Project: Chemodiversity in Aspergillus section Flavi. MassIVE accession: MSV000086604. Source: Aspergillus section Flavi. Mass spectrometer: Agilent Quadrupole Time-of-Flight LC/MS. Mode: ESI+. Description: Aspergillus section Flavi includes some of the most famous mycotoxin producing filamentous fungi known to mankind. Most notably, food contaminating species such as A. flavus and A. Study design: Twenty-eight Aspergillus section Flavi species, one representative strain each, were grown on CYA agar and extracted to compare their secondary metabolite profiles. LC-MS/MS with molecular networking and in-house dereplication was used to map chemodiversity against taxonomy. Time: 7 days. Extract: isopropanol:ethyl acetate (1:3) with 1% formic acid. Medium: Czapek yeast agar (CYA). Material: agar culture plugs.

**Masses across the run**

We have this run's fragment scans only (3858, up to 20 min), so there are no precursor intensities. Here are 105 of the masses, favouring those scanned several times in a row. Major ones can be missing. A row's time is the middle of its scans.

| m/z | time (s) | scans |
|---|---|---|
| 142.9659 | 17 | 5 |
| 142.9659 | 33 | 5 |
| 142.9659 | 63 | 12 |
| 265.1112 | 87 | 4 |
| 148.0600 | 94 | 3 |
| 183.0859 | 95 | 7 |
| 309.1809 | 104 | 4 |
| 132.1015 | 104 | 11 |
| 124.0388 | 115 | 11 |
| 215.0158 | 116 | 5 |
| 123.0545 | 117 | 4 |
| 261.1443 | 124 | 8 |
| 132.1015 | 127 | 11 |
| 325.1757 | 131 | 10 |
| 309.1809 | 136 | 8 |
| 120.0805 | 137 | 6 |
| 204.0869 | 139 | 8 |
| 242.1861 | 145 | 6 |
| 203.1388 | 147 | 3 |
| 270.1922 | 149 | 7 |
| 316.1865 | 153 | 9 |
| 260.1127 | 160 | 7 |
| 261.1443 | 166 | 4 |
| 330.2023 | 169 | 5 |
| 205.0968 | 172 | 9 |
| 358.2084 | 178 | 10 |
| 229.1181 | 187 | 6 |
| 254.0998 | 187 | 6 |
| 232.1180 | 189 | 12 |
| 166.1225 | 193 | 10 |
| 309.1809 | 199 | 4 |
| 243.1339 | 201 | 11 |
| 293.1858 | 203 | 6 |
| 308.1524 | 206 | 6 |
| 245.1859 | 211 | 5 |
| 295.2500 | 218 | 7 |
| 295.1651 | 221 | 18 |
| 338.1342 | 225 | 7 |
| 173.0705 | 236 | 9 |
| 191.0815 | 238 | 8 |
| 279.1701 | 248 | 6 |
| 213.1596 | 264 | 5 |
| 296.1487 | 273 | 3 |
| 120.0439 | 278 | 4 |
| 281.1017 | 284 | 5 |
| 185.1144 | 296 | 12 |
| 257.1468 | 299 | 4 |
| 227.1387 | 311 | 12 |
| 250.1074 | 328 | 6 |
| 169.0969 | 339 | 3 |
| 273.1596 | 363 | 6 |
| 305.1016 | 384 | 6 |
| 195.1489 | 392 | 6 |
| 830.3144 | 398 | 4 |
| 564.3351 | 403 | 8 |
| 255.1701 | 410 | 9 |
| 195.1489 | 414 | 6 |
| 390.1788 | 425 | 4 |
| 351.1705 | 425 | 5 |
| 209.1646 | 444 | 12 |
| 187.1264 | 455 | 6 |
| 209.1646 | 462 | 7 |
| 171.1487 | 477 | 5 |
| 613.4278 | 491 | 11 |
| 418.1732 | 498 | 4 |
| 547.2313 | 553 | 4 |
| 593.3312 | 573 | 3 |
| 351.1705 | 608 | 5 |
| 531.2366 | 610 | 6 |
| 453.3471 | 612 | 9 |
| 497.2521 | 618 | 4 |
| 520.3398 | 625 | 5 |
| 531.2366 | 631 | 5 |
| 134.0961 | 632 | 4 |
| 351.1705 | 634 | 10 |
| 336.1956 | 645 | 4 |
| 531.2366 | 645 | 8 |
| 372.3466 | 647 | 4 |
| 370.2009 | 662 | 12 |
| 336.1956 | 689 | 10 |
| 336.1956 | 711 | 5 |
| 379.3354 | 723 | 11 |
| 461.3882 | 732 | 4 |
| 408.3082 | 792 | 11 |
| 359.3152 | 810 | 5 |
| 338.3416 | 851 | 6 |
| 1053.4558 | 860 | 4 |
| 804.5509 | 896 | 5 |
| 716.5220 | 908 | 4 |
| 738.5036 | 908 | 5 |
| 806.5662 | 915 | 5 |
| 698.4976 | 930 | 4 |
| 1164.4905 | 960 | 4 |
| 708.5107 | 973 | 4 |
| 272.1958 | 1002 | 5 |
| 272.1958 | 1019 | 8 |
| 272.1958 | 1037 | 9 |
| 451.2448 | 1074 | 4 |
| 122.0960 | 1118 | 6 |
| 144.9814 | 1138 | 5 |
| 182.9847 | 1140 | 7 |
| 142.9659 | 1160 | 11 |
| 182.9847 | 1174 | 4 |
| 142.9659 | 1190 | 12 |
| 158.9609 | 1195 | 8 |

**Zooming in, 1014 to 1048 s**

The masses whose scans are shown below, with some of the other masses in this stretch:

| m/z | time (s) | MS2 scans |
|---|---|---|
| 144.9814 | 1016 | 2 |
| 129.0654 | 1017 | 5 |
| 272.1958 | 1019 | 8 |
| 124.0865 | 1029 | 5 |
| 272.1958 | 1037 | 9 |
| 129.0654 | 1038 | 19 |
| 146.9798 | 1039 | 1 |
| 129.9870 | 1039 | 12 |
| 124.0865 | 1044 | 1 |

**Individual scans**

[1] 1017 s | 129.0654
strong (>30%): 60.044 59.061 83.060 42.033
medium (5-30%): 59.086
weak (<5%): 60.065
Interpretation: The ion is C5H9N2O2+.
Peak formulas, by exact mass: 83.060 = C4H7N2+ loss of CH2O2; 60.044 = C2H6NO+ loss of C3H3NO; 59.061 = C2H7N2+ loss of C3H2O2; 42.033 = C2H4N+ loss of C3H5NO2

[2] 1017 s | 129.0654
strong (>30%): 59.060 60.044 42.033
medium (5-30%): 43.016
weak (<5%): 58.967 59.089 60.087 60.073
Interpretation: The ion is C5H9N2O2+.
Peak formulas, by exact mass: 60.044 = C2H6NO+ loss of C3H3NO; 59.060 = C2H7N2+ loss of C3H2O2; 42.033 = C2H4N+ loss of C3H5NO2

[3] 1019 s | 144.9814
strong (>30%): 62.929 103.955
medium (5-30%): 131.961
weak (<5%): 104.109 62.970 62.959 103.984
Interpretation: Best ion formula, uncertain: C2H7ClO3P+. This scan alone may not settle the call. Much of the strong signal is not assigned to this ion.

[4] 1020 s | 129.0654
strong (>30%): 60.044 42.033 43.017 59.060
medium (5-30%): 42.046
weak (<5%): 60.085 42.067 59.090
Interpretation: The ion is C5H9N2O2+.
Peak formulas, by exact mass: 60.044 = C2H6NO+ loss of C3H3NO; 59.060 = C2H7N2+ loss of C3H2O2; 43.017 = C2H3O+ loss of C3H6N2O; 42.033 = C2H4N+ loss of C3H5NO2

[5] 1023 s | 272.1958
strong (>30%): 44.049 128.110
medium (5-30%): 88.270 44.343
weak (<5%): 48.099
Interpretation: Ion C13H26N3O3+, likely [M+H]+ of C13H25N3O3; structure open. This scan alone may not settle the call.
Peak formulas, by exact mass: 44.049 = C2H6N+

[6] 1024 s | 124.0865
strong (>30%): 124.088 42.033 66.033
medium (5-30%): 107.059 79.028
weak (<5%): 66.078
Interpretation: Ion C6H10N3+, likely [M+H]+ of C6H9N3; structure open.
Peak formulas, by exact mass: 124.088 = precursor; 79.028 = C4H3N2+ loss of C2H7N; 66.033 = C4H4N+ loss of C2H6N2; 42.033 = C2H4N+ loss of C4H6N2
Structure candidates for C6H9N3 [M+H]+, most likely first: [3,5-bis(azanidylidene)cyclohexylidene]azanide, N=C1CC(=N)CC(=N)C1 8%; benzene-1,3,5-triamine, Nc1cc(N)cc(N)c1 4%; none of these 88%

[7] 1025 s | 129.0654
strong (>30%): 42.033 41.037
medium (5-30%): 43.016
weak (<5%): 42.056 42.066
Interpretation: The ion is C5H9N2O2+.
Peak formulas, by exact mass: 42.033 = C2H4N+ loss of C3H5NO2

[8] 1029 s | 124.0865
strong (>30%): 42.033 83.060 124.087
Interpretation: The ion is C6H10N3+. This scan alone may not settle the call.

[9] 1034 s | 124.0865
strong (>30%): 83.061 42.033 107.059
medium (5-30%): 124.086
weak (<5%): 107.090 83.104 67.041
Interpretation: The ion is C6H10N3+.
Peak formulas, by exact mass: 124.086 = precursor; 83.061 = C4H7N2+ loss of C2H3N; 42.033 = C2H4N+ loss of C4H6N2

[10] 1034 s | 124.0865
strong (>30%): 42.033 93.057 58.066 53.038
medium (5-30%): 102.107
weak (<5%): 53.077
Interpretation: Ion C6H10N3+, likely [M+H]+ of C6H9N3; structure open.
Peak formulas, by exact mass: 58.066 = C3H8N+ loss of C3H2N2; 53.038 = C4H5+ loss of C2H5N3; 42.033 = C2H4N+ loss of C4H6N2
Structure candidates for C6H9N3 [M+H]+, most likely first: 5-methyl-4,6-dihydro-3H-pyrrolo[3,4-c]pyrazole, CN1CC2=C(C1)N=NC2 12%; pyridin-2-ylmethylhydrazine, NNCc1ccccn1 5%; 1,3,5-triazatetracyclo[3.3.1.03,9.07,9]nonane, C1C2CN3CN4CN1C234 5%; none of these 78%

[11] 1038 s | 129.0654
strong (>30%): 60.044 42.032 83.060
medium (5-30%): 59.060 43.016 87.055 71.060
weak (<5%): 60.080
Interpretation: The ion is C5H9N2O2+.
Peak formulas, by exact mass: 87.055 = C3H7N2O+ loss of C2H2O; 83.060 = C4H7N2+ loss of CH2O2; 71.060 = C3H7N2+ loss of C2H2O2; 60.044 = C2H6NO+ loss of C3H3NO; 59.060 = C2H7N2+ loss of C3H2O2

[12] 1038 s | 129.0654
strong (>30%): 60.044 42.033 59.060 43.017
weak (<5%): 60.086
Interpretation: The ion is C5H9N2O2+.
Peak formulas, by exact mass: 60.044 = C2H6NO+ loss of C3H3NO; 59.060 = C2H7N2+ loss of C3H2O2; 43.017 = C2H3O+ loss of C3H6N2O; 42.033 = C2H4N+ loss of C3H5NO2

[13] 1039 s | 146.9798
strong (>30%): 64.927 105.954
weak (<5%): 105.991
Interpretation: Likely inorganic or metal-containing ion. This scan alone may not settle the call.

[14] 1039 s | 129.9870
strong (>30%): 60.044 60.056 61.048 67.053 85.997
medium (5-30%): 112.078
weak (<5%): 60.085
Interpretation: Neutral losses: CO2 to 85.997. No formula scored well. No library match.

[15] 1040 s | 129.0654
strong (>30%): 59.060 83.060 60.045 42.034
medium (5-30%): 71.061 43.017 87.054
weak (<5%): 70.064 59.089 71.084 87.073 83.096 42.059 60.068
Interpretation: The ion is C5H9N2O2+.
Peak formulas, by exact mass: 87.054 = C3H7N2O+ loss of C2H2O; 83.060 = C4H7N2+ loss of CH2O2; 71.061 = C3H7N2+ loss of C2H2O2; 60.045 = C2H6NO+ loss of C3H3NO; 59.060 = C2H7N2+ loss of C3H2O2; 43.017 = C2H3O+ loss of C3H6N2O; 42.034 = C2H4N+ loss of C3H5NO2

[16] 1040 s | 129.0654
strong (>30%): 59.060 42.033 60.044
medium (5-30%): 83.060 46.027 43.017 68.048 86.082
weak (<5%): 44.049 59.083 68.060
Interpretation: The ion is C5H9N2O2+.
Peak formulas, by exact mass: 83.060 = C4H7N2+ loss of CH2O2; 68.048 = C4H6N+ loss of CH3NO2; 60.044 = C2H6NO+ loss of C3H3NO; 59.060 = C2H7N2+ loss of C3H2O2; 43.017 = C2H3O+ loss of C3H6N2O; 42.033 = C2H4N+ loss of C3H5NO2

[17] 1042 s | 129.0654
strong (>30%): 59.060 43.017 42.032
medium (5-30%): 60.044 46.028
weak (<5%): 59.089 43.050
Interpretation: The ion is C5H9N2O2+.
Peak formulas, by exact mass: 60.044 = C2H6NO+ loss of C3H3NO; 59.060 = C2H7N2+ loss of C3H2O2; 46.028 = CH4NO+ loss of C4H5NO; 43.017 = C2H3O+ loss of C3H6N2O

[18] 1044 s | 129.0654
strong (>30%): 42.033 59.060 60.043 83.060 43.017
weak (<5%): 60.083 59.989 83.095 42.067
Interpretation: The ion is C5H9N2O2+.
Peak formulas, by exact mass: 83.060 = C4H7N2+ loss of CH2O2; 60.043 = C2H6NO+ loss of C3H3NO; 59.060 = C2H7N2+ loss of C3H2O2; 43.017 = C2H3O+ loss of C3H6N2O; 42.033 = C2H4N+ loss of C3H5NO2

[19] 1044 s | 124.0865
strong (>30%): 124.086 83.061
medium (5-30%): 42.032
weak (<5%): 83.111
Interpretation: The ion is C6H10N3+.
Peak formulas, by exact mass: 124.086 = precursor; 83.061 = C4H7N2+ loss of C2H3N

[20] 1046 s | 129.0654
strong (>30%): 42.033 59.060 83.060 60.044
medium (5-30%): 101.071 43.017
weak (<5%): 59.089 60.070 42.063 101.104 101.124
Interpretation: The ion is C5H9N2O2+.
Peak formulas, by exact mass: 101.071 = C4H9N2O+ loss of CO; 83.060 = C4H7N2+ loss of CH2O2; 60.044 = C2H6NO+ loss of C3H3NO; 59.060 = C2H7N2+ loss of C3H2O2; 43.017 = C2H3O+ loss of C3H6N2O; 42.033 = C2H4N+ loss of C3H5NO2

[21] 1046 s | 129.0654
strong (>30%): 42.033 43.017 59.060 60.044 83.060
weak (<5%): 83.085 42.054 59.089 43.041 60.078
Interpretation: The ion is C5H9N2O2+.
Peak formulas, by exact mass: 83.060 = C4H7N2+ loss of CH2O2; 60.044 = C2H6NO+ loss of C3H3NO; 59.060 = C2H7N2+ loss of C3H2O2; 43.017 = C2H3O+ loss of C3H6N2O; 42.033 = C2H4N+ loss of C3H5NO2

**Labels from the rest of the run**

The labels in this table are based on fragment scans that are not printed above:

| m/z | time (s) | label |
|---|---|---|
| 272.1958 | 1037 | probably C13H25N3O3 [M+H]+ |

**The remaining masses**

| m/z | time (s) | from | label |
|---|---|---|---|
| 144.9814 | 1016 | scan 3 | tentatively C2H7ClO3P+ (the spectrum may be mixed) |
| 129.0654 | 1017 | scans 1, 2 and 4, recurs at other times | C5H9N2O2+ (perhaps background, or a peak's tail) |
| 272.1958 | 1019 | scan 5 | probably C13H25N3O3 [M+H]+ |
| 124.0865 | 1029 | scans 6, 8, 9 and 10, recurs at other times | probably C6H9N3 [M+H]+ (perhaps background, or a peak's tail) |
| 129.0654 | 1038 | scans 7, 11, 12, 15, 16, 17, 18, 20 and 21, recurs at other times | C5H9N2O2+ (perhaps background, or a peak's tail) |
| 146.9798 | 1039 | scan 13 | probably an inorganic or metal-containing ion |
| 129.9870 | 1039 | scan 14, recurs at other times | unlabelled (perhaps background, or a peak's tail) |
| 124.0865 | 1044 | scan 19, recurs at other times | C6H10N3+ (perhaps background, or a peak's tail) |